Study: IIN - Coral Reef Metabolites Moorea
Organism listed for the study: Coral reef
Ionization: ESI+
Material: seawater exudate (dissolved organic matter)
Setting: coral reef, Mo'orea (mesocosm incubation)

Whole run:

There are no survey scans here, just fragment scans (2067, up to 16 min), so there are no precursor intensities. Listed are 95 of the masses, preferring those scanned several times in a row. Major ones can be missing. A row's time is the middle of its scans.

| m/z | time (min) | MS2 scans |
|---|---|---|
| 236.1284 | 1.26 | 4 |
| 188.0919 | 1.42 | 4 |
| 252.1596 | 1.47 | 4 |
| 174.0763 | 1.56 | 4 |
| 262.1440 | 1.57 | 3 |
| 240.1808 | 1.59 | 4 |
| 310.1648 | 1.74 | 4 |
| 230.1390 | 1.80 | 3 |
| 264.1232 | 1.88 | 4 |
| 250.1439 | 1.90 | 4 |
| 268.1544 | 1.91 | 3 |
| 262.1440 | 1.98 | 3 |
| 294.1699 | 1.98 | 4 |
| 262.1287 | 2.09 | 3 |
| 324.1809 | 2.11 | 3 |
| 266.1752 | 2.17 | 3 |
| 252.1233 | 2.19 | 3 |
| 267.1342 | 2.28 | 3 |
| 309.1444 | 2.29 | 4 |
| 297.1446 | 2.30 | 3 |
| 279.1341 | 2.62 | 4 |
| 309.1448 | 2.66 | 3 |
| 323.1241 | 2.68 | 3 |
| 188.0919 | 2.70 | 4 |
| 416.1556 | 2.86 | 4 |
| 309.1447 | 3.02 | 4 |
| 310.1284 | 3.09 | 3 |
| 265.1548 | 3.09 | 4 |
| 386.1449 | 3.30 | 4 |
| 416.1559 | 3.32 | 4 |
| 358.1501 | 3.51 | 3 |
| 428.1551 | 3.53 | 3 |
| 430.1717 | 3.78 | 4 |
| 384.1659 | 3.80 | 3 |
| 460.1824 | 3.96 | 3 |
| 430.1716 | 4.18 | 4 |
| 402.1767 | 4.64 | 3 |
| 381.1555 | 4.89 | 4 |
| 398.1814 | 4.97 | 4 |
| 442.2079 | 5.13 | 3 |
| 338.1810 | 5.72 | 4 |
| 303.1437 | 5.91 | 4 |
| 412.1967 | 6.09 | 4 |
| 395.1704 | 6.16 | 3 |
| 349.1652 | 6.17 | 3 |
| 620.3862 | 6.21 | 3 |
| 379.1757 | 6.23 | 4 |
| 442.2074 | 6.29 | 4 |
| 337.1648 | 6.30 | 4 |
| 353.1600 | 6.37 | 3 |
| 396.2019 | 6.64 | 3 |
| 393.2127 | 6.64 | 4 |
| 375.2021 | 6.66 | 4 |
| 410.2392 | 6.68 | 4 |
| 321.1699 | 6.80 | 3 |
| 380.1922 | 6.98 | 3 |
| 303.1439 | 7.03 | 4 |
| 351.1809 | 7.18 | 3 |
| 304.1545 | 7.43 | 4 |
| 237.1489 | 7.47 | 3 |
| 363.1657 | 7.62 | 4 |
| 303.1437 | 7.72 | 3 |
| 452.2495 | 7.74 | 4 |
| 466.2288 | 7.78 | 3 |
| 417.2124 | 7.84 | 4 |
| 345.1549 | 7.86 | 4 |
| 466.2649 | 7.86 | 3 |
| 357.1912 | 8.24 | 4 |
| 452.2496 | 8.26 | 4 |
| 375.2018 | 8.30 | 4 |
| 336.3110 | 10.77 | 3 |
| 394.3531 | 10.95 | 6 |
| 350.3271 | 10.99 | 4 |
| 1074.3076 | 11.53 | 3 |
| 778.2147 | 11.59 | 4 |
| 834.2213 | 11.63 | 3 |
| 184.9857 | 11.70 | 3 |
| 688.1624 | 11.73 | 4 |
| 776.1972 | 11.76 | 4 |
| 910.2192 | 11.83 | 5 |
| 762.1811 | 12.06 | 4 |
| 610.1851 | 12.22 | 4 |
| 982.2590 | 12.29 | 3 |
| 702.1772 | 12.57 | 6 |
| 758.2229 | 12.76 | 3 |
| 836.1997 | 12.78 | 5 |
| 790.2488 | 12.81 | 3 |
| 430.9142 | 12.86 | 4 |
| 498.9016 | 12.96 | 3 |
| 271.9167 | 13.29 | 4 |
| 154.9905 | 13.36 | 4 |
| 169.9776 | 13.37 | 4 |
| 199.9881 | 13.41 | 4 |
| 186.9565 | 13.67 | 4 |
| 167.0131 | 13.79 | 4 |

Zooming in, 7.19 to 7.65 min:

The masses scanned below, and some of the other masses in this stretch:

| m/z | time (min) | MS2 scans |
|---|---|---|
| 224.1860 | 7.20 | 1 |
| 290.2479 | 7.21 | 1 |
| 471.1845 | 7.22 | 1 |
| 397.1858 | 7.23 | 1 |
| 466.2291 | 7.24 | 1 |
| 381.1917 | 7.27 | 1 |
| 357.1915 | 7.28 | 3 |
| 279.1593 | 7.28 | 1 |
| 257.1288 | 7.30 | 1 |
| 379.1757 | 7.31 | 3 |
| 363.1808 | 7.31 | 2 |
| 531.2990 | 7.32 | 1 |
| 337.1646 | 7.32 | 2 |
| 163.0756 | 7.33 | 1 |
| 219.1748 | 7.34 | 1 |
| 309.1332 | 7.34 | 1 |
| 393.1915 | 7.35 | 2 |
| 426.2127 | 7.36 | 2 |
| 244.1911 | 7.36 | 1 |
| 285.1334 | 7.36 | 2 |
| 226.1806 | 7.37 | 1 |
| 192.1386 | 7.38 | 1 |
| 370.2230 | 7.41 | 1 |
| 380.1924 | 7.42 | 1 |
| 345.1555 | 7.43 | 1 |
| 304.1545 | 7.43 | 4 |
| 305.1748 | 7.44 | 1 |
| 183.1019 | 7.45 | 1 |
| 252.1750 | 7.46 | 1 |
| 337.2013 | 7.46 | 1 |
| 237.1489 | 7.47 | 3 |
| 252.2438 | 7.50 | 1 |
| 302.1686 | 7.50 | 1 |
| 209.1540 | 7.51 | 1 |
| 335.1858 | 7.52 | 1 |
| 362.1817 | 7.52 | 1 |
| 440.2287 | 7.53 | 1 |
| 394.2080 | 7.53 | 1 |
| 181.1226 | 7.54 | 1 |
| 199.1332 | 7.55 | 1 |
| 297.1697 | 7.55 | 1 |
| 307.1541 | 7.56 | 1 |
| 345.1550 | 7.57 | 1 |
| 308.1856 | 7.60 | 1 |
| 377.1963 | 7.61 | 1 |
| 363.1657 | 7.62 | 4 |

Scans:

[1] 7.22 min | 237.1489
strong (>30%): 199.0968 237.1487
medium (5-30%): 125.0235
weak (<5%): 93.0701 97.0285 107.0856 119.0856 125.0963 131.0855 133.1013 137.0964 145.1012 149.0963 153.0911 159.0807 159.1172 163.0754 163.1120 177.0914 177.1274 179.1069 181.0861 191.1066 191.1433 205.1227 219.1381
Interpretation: Ion C14H21O3+, likely [M+H]+ of C14H20O3; structure open. Much of the strong signal is not assigned to this ion.

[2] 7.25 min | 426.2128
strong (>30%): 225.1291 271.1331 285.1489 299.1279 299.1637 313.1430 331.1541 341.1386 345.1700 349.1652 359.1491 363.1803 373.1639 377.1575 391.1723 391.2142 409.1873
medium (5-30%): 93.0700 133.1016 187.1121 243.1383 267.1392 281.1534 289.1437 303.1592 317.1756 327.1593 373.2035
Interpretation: Ion C21H32NO8+, likely [M+NH4]+ of C21H28O8; structure open.
Peak assignments: 93.0700 C7H9+ | 133.1016 C10H13+ | 187.1121 C13H15O+ | 243.1383 C16H19O2+ loss of C5H13NO6 | 267.1392 C18H19O2+ | 281.1534 C19H21O2+ | 285.1489 C18H21O3+ | 289.1437 C17H21O4+ loss of C4H11NO4 | 299.1279 C18H19O4+ | 299.1637 C19H23O3+ | 303.1592 C18H23O4+ loss of C3H9NO4 | 313.1430 C19H21O4+ | 317.1756 C19H25O4+ loss of C2H7NO4 | 327.1593 C20H23O4+ | 331.1541 C19H23O5+ | 341.1386 C20H21O5+ | 345.1700 C20H25O5+ | 349.1652 C19H25O6+ loss of C2H7NO2 | 359.1491 C20H23O6+ | 363.1803 C20H27O6+ loss of CH5NO2 | 373.1639 C21H25O6+ loss of 2 H2O + NH3 | 409.1873 C21H29O8+ loss of NH3

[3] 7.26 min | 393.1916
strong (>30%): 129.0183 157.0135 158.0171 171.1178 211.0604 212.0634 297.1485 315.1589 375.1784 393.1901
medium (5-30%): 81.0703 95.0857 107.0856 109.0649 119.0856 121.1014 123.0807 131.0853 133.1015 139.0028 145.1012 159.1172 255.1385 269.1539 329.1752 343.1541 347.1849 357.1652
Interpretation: Ion C21H29O7+, likely [M+H]+ of C21H28O7; structure open.
Peak assignments: 81.0703 C6H9+ | 95.0857 C7H11+ | 107.0856 C8H11+ | 109.0649 C7H9O+ | 119.0856 C9H11+ | 121.1014 C9H13+ | 123.0807 C8H11O+ | 129.0183 C5H5O4+ | 131.0853 C10H11+ | 133.1015 C10H13+ | 145.1012 C11H13+ | 157.0135 C6H5O5+ | 159.1172 C12H15+ | 171.1178 C13H15+ | 211.0604 C10H11O5+ loss of C11H18O2 | 255.1385 C17H19O2+ loss of C4H10O5 | 269.1539 C18H21O2+ loss of C3H8O5 | 297.1485 C19H21O3+ | 315.1589 C19H23O4+ loss of C2H6O3 | 329.1752 C20H25O4+ loss of CH2O2 + H2O | 343.1541 C20H23O5+ | 347.1849 C20H27O5+ loss of CH2O2 | 393.1901 precursor

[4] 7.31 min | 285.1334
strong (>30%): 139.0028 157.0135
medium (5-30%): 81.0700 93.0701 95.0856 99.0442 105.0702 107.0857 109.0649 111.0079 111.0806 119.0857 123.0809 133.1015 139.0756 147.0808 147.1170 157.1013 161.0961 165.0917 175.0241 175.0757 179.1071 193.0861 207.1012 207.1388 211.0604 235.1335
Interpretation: Ion formula C14H21O6+; adduct and structure open.
Peak assignments: 81.0700 C6H9+ | 93.0701 C7H9+ loss of C7H12O6 | 95.0856 C7H11+ loss of C7H10O6 | 99.0442 C5H7O2+ loss of C9H14O4 | 105.0702 C8H9+ loss of C6H12O6 | 107.0857 C8H11+ loss of C6H10O6 | 109.0649 C7H9O+ loss of C7H12O5 | 111.0079 C5H3O3+ loss of C9H18O3 | 111.0806 C7H11O+ loss of C7H10O5 | 119.0857 C9H11+ loss of C5H10O6 | 123.0809 C8H11O+ loss of C6H10O5 | 133.1015 C10H13+ loss of C4H8O6 | 139.0756 C8H11O2+ loss of C6H10O4 | 147.0808 C10H11O+ loss of C4H10O5 | 147.1170 C11H15+ loss of C3H6O6 | 157.0135 C6H5O5+ loss of C8H16O | 157.1013 C12H13+ | 161.0961 C11H13O+ loss of C3H8O5 | 165.0917 C10H13O2+ loss of C4H8O4 | 175.0241 C6H7O6+ loss of C8H14 | 175.0757 C11H11O2+ | 179.1071 C11H15O2+ loss of C3H6O4 | 193.0861 C11H13O3+ loss of C3H8O3 | 207.1012 C12H15O3+ loss of C2H6O3 | 207.1388 C13H19O2+ loss of CH2O4 | 211.0604 C10H11O5+ loss of C4H10O

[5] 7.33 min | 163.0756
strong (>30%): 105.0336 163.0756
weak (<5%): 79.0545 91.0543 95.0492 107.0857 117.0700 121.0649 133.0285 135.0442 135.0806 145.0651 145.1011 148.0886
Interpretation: Ion formula C10H11O2+; adduct and structure open.
Peak assignments: 105.0336 C7H5O+ loss of C3H6O | 163.0756 precursor

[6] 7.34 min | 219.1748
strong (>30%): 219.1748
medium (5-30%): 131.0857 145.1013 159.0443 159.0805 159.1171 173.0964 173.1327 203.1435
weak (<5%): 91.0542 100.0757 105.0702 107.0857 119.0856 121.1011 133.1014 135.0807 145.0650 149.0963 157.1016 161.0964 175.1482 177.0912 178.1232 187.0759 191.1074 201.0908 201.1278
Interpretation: Ion formula C15H23O+; adduct and structure open.
Peak assignments: 91.0542 C7H7+ loss of C8H16O | 105.0702 C8H9+ loss of C7H14O | 107.0857 C8H11+ loss of C7H12O | 119.0856 C9H11+ loss of C6H12O | 121.1011 C9H13+ loss of C6H10O | 131.0857 C10H11+ loss of C5H12O | 133.1014 C10H13+ loss of C5H10O | 135.0807 C9H11O+ loss of C6H12 | 145.1013 C11H13+ loss of C4H10O | 149.0963 C10H13O+ loss of C5H10 | 157.1016 C12H13+ | 159.1171 C12H15+ loss of C3H8O | 161.0964 C11H13O+ loss of C4H10 | 173.1327 C13H17+ loss of C2H6O | 175.1482 C13H19+ loss of C2H4O | 203.1435 C14H19O+ loss of CH4 | 219.1748 precursor

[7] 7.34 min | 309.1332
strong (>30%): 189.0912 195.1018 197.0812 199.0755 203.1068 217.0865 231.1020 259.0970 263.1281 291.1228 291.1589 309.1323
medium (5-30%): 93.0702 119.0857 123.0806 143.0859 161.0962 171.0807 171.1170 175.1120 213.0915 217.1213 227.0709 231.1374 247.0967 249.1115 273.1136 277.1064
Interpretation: Ion C16H21O6+, likely [M+H]+ of C16H20O6; structure open.
Peak assignments: 93.0702 C7H9+ | 119.0857 C9H11+ loss of C7H10O6 | 123.0806 C8H11O+ loss of C8H10O5 | 143.0859 C11H11+ loss of C5H10O6 | 161.0962 C11H13O+ loss of C5H8O5 | 171.0807 C12H11O+ loss of C4H10O5 | 171.1170 C13H15+ loss of C3H6O6 | 175.1120 C12H15O+ loss of C4H6O5 | 189.0912 C12H13O2+ loss of C4H8O4 | 195.1018 C11H15O3+ loss of C5H6O3 | 197.0812 C10H13O4+ loss of C6H8O2 | 199.0755 C13H11O2+ | 203.1068 C13H15O2+ loss of C3H6O4 | 213.0915 C14H13O2+ | 217.0865 C13H13O3+ loss of C3H8O3 | 227.0709 C14H11O3+ | 231.1020 C14H15O3+ loss of C2H6O3 | 231.1374 C15H19O2+ loss of CH2O4 | 247.0967 C14H15O4+ loss of C2H6O2 | 249.1115 C14H17O4+ loss of C2H4O2 | 259.0970 C15H15O4+ | 263.1281 C15H19O4+ loss of CH2O2 | 277.1064 C15H17O5+ loss of CH4O | 291.1228 C16H19O5+ loss of H2O | 309.1323 precursor

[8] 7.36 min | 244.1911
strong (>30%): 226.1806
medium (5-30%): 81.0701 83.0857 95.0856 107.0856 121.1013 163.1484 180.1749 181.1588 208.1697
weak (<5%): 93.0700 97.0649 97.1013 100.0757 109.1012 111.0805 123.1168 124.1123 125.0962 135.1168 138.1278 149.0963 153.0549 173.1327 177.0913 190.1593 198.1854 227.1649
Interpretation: Ion C13H26NO3+, likely [M+H]+ of C13H25NO3; structure open. Class: Fatty Acyls.
Peak assignments: 81.0701 C6H9+ loss of C7H17NO3 | 83.0857 C6H11+ loss of C7H15NO3 | 95.0856 C7H11+ loss of C6H15NO3 | 97.1013 C7H13+ loss of C6H13NO3 | 107.0856 C8H11+ | 121.1013 C9H13+ | 163.1484 C12H19+ | 173.1327 C13H17+ | 180.1749 C12H22N+ loss of CH2O2 + H2O | 181.1588 C12H21O+ loss of CH5NO2 | 198.1854 C12H24NO+ loss of CH2O2 | 208.1697 C13H22NO+ loss of 2 H2O | 226.1806 C13H24NO2+ loss of H2O
Chance of each structure for C13H25NO3 [M+H]+: 21% 13-amino-13-oxotridecanoic acid, NC(=O)CCCCCCCCCCCC(=O)O (in silico) | 79% other

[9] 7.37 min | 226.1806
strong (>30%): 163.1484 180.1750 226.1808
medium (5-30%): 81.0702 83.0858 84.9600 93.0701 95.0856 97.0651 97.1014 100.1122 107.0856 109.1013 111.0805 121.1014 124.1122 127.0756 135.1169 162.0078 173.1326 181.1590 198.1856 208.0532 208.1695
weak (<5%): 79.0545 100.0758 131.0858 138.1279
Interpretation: Comes out with scan 8, and the two masses fit one molecule, C13H25NO3, as [M+H]+ there and [M+H-H2O]+ here. So this ion is probably C13H24NO2+.
Peak assignments: 79.0545 C6H7+ loss of C7H17NO2 | 81.0702 C6H9+ loss of C7H15NO2 | 83.0858 C6H11+ loss of C7H13NO2 | 93.0701 C7H9+ loss of C6H15NO2 | 95.0856 C7H11+ loss of C6H13NO2 | 97.0651 C6H9O+ loss of C7H15NO | 97.1014 C7H13+ loss of C6H11NO2 | 100.0758 C5H10NO+ loss of C8H14O | 107.0856 C8H11+ loss of C5H13NO2 | 109.1013 C8H13+ loss of C5H11NO2 | 111.0805 C7H11O+ loss of C6H13NO | 121.1014 C9H13+ loss of C4H11NO2 | 124.1122 C8H14N+ loss of C5H10O2 | 131.0858 C10H11+ | 135.1169 C10H15+ loss of C3H9NO2 | 138.1279 C9H16N+ loss of C4H8O2 | 163.1484 C12H19+ loss of CH5NO2 | 173.1326 C13H17+ loss of 2 H2O + NH3 | 180.1750 C12H22N+ loss of CH2O2 | 181.1590 C12H21O+ loss of CH3NO | 208.1695 C13H22NO+ loss of H2O | 226.1808 precursor

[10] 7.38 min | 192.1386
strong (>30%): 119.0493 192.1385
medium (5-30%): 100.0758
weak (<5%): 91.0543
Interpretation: Tentatively DEET, CCN(CC)C(=O)c1cccc(C)c1 (C12H17NO, [M+H]+).
Peak assignments: 100.0758 C5H10NO+ loss of C7H8 | 119.0493 C8H7O+ loss of C4H11N | 192.1385 precursor
Chance of each structure for C12H17NO [M+H]+: 69% DEET, CCN(CC)C(=O)c1cccc(C)c1 | 31% other

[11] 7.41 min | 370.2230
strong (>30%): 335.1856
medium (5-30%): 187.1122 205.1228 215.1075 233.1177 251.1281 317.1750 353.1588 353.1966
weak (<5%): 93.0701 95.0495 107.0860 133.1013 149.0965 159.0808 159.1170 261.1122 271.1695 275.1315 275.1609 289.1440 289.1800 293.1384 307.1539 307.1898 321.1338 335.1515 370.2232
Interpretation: Ion C19H32NO6+, likely [M+NH4]+ of C19H28O6; structure open.
Peak assignments: 187.1122 C13H15O+ | 205.1228 C13H17O2+ loss of C6H15NO4 | 251.1281 C14H19O4+ loss of C5H13NO2 | 289.1800 C18H25O3+ | 317.1750 C19H25O4+ loss of 2 H2O + NH3 | 335.1856 C19H27O5+ loss of H2O + NH3 | 353.1966 C19H29O6+ loss of NH3 | 370.2232 precursor

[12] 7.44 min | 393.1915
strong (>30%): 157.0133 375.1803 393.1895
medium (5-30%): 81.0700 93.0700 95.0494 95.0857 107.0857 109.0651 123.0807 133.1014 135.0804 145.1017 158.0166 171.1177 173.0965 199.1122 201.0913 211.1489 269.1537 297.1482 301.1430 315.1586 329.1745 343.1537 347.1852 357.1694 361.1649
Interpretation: Ion C21H29O7+, likely [M+H]+ of C21H28O7; structure open.
Peak assignments: 81.0700 C6H9+ | 93.0700 C7H9+ | 95.0494 C6H7O+ | 95.0857 C7H11+ | 107.0857 C8H11+ | 109.0651 C7H9O+ | 123.0807 C8H11O+ | 133.1014 C10H13+ | 135.0804 C9H11O+ | 145.1017 C11H13+ | 157.0133 C6H5O5+ | 171.1177 C13H15+ | 173.0965 C12H13O+ | 199.1122 C14H15O+ loss of C7H14O6 | 201.0913 C13H13O2+ loss of C8H16O5 | 211.1489 C16H19+ loss of C5H10O7 | 269.1537 C18H21O2+ loss of C3H8O5 | 297.1482 C19H21O3+ | 301.1430 C18H21O4+ loss of C3H8O3 | 315.1586 C19H23O4+ loss of C2H6O3 | 329.1745 C20H25O4+ loss of CH2O2 + H2O | 343.1537 C20H23O5+ | 347.1852 C20H27O5+ loss of CH2O2 | 357.1694 C21H25O5+ loss of 2 H2O | 361.1649 C20H25O6+ loss of CH4O | 375.1803 C21H27O6+ loss of H2O | 393.1895 precursor
Chance of each structure for C21H28O7 [M+H]+: 8% Nothospondin, COC1=C(C)C2CC(=O)OC3CC4C(C)C(O)C(O)C(=O)C4(C)C(C1=O)C32C | 7% Picrasin G, COC1=C(C)C2(O)CC(=O)OC3CC4C(C)CC(O)C(=O)C4(C)C(C1=O)C32C | 5% COC1=C(C)C2CC(=O)OC3C(O)C4C(C)CC(O)C(=O)C4(C)C(C1=O)C23C | 3% COC1C(=O)C=C(C)C2CC3OC(=O)CC4C(C)C(O)C5(O)OCC34C5C21C | 77% other

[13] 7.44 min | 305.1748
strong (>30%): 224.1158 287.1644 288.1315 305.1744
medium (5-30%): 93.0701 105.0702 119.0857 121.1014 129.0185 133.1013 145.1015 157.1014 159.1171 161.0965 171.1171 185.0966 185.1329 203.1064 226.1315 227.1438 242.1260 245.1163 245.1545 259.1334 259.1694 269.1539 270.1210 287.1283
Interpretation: Ion formula C18H25O4+; adduct and structure open.
Peak assignments: 93.0701 C7H9+ | 105.0702 C8H9+ | 119.0857 C9H11+ loss of C9H14O4 | 121.1014 C9H13+ loss of C9H12O4 | 129.0185 C5H5O4+ loss of C13H20 | 133.1013 C10H13+ loss of C8H12O4 | 145.1015 C11H13+ loss of C7H12O4 | 157.1014 C12H13+ loss of C6H12O4 | 159.1171 C12H15+ loss of C6H10O4 | 161.0965 C11H13O+ loss of C7H12O3 | 171.1171 C13H15+ loss of C5H10O4 | 185.0966 C13H13O+ loss of C5H12O3 | 185.1329 C14H17+ loss of C4H8O4 | 203.1064 C13H15O2+ loss of C5H10O2 | 227.1438 C16H19O+ loss of C2H6O3 | 245.1545 C16H21O2+ loss of C2H4O2 | 259.1334 C16H19O3+ loss of C2H6O | 259.1694 C17H23O2+ loss of CH2O2 | 269.1539 C18H21O2+ loss of 2 H2O | 287.1644 C18H23O3+ loss of H2O | 305.1744 precursor

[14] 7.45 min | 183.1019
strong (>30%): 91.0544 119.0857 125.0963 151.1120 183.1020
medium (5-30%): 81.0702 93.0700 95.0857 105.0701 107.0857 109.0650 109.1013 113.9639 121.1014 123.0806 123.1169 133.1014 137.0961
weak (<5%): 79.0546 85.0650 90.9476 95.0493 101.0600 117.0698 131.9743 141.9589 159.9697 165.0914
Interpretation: Ion formula C10H15O3+; adduct and structure open.
Peak assignments: 79.0546 C6H7+ loss of C4H8O3 | 81.0702 C6H9+ loss of C4H6O3 | 91.0544 C7H7+ loss of C3H8O3 | 93.0700 C7H9+ loss of C3H6O3 | 95.0857 C7H11+ loss of C3H4O3 | 105.0701 C8H9+ loss of C2H6O3 | 107.0857 C8H11+ loss of C2H4O3 | 109.0650 C7H9O+ loss of C3H6O2 | 109.1013 C8H13+ loss of C2H2O3 | 119.0857 C9H11+ loss of CH2O2 + H2O | 121.1014 C9H13+ loss of CH2O3 | 123.0806 C8H11O+ loss of C2H4O2 | 125.0963 C8H13O+ loss of C2H2O2 | 137.0961 C9H13O+ loss of CH2O2 | 183.1020 precursor

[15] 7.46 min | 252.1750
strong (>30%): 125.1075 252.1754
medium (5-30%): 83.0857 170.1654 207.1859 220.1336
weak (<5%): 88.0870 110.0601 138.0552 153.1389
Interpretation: Unknown.

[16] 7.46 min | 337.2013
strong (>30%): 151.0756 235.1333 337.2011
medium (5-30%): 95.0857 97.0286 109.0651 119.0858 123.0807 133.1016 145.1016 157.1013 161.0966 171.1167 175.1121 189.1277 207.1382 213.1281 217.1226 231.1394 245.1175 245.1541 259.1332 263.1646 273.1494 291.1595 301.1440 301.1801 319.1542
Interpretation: Ion formula C19H29O5+; adduct and structure open.
Peak assignments: 95.0857 C7H11+ | 97.0286 C5H5O2+ | 109.0651 C7H9O+ | 119.0858 C9H11+ | 123.0807 C8H11O+ | 133.1016 C10H13+ | 145.1016 C11H13+ loss of C8H16O5 | 151.0756 C9H11O2+ loss of C10H18O3 | 157.1013 C12H13+ loss of C7H16O5 | 161.0966 C11H13O+ loss of C8H16O4 | 171.1167 C13H15+ loss of C6H14O5 | 175.1121 C12H15O+ loss of C7H14O4 | 189.1277 C13H17O+ loss of C6H12O4 | 207.1382 C13H19O2+ loss of C6H10O3 | 217.1226 C14H17O2+ loss of C5H12O3 | 235.1333 C14H19O3+ loss of C5H10O2 | 245.1541 C16H21O2+ loss of C3H8O3 | 259.1332 C16H19O3+ | 263.1646 C16H23O3+ loss of C3H6O2 | 273.1494 C17H21O3+ | 291.1595 C17H23O4+ loss of C2H6O | 301.1801 C19H25O3+ loss of 2 H2O | 337.2011 precursor

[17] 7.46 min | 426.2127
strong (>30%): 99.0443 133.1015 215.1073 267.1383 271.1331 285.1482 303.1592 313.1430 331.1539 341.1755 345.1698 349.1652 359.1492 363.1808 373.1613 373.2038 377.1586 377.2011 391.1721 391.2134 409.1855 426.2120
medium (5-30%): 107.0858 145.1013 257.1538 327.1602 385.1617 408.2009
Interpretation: Ion formula C21H32NO8+; adduct and structure open.
Peak assignments: 99.0443 C5H7O2+ | 107.0858 C8H11+ | 133.1015 C10H13+ | 145.1013 C11H13+ | 215.1073 C14H15O2+ | 257.1538 C17H21O2+ loss of C4H11NO6 | 267.1383 C18H19O2+ | 285.1482 C18H21O3+ | 303.1592 C18H23O4+ loss of C3H9NO4 | 313.1430 C19H21O4+ | 327.1602 C20H23O4+ | 331.1539 C19H23O5+ | 345.1698 C20H25O5+ | 349.1652 C19H25O6+ loss of C2H7NO2 | 359.1492 C20H23O6+ | 363.1808 C20H27O6+ loss of CH5NO2 | 377.1586 C20H25O7+ | 408.2009 C21H30NO7+ loss of H2O | 409.1855 C21H29O8+ loss of NH3 | 426.2120 precursor

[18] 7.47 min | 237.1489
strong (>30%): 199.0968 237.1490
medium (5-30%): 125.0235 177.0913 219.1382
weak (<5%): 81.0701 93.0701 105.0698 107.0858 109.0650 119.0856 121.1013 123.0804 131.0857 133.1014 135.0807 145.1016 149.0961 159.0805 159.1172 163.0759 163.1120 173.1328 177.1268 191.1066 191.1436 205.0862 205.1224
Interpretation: Ion C14H21O3+, likely [M+H]+ of C14H20O3; structure open. Much of the strong signal is not assigned to this ion.

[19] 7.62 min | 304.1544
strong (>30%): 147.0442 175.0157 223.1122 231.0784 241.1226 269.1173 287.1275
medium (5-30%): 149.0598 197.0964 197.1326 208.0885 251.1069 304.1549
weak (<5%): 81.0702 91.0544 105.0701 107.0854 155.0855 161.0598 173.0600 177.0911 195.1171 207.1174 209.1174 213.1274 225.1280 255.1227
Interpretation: Ion C17H22NO4+, likely [M+NH4]+ of C17H18O4; structure open.
Peak assignments: 147.0442 C9H7O2+ loss of C8H15NO2 | 149.0598 C9H9O2+ loss of C8H13NO2 | 173.0600 C11H9O2+ loss of C6H13NO2 | 195.1171 C15H15+ loss of C2H7NO4 | 197.0964 C14H13O+ loss of C3H9NO3 | 197.1326 C15H17+ loss of C2H5NO4 | 223.1122 C16H15O+ | 241.1226 C16H17O2+ loss of CH5NO2 | 251.1069 C17H15O2+ loss of 2 H2O + NH3 | 269.1173 C17H17O3+ loss of H2O + NH3 | 287.1275 C17H19O4+ loss of NH3 | 304.1549 precursor

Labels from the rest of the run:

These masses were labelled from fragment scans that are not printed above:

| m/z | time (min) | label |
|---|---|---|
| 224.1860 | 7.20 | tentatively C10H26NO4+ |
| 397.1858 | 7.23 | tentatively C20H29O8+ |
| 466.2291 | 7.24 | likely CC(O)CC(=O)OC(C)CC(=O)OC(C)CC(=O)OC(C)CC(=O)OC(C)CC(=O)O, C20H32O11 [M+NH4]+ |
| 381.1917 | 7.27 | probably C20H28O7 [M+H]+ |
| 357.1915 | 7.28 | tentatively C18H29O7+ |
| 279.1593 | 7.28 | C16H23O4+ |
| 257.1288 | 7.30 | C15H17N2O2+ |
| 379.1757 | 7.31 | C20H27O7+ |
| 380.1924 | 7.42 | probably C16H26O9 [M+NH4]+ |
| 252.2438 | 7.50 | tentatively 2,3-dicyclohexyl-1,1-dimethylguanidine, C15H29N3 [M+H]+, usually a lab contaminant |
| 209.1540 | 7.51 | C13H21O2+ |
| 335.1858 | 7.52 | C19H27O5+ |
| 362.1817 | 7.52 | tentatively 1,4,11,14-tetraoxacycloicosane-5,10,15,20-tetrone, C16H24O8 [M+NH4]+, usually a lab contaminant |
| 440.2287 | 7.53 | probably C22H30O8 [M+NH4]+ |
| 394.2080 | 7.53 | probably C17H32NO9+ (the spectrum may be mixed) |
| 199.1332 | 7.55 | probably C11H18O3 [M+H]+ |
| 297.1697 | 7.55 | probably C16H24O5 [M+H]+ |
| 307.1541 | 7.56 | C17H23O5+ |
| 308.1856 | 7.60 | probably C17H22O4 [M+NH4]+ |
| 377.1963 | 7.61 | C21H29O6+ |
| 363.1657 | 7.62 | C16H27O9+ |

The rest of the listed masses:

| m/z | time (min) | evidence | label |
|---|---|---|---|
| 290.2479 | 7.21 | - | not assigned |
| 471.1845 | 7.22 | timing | probably [M+Na]+ of the molecule that gives 466.2291 (C20H32O11) |
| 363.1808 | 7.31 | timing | probably [M+H-H2O]+ of the molecule that gives 381.1917 (C20H28O7) |
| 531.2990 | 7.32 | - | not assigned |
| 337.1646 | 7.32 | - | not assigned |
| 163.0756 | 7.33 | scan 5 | C10H11O2+ |
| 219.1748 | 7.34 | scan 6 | C15H23O+ |
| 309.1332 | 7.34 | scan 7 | probably C16H20O6 [M+H]+ |
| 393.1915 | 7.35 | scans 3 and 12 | probably C21H28O7 [M+H]+ |
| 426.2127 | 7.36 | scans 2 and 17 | probably C21H28O8 [M+NH4]+ |
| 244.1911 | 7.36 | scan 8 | probably C13H25NO3 [M+H]+ |
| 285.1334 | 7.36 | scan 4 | C14H21O6+ |
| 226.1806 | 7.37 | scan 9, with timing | probably [M+H-H2O]+ of the molecule that gives 244.1911 (C13H25NO3) |
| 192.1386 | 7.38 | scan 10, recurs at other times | tentatively DEET, C12H17NO [M+H]+ (perhaps background, or a peak's tail) |
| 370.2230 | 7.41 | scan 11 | probably C19H28O6 [M+NH4]+ |
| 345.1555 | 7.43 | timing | probably [M+H-H2O]+ of the molecule that gives 380.1924 (C16H26O9) |
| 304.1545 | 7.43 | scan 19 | probably C17H18O4 [M+NH4]+ |
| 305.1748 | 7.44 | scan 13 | C18H25O4+ |
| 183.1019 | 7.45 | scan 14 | C10H15O3+ |
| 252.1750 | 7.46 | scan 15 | not assigned |
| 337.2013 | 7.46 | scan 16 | C19H29O5+ |
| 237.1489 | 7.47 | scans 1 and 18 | probably C14H20O3 [M+H]+ (the spectrum may be mixed) |
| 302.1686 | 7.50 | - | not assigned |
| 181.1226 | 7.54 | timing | probably [M+H-H2O]+ of the molecule that gives 199.1332 (C11H18O3) |
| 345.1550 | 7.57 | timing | probably [M+H]+ of the molecule that gives 362.1817 (C16H24O8), usually a lab contaminant |

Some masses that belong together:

- At 7.24 min, 2 masses probably come from one molecule, likely CC(O)CC(=O)OC(C)CC(=O)OC(C)CC(=O)OC(C)CC(=O)OC(C)CC(=O)O (C20H32O11): 466.2291 [M+NH4]+ and 471.1845 [M+Na]+.
- At 7.27 min, 2 masses probably come from one molecule, C20H28O7: 381.1917 [M+H]+ and 363.1808 [M+H-H2O]+.
- At 7.36 min, 2 masses probably come from one molecule, C13H25NO3: 244.1911 [M+H]+ and 226.1806 [M+H-H2O]+.
- At 7.42 min, 2 masses probably come from one molecule, C16H26O9: 380.1924 [M+NH4]+ and 345.1555 [M+H-H2O]+.
- At 7.52 min, 2 masses probably come from one molecule, tentatively 1,4,11,14-tetraoxacycloicosane-5,10,15,20-tetrone (C16H24O8), usually a lab contaminant: 362.1817 [M+NH4]+ and 345.1550 [M+H]+.
- At 7.55 min, 2 masses probably come from one molecule, C11H18O3: 199.1332 [M+H]+ and 181.1226 [M+H-H2O]+.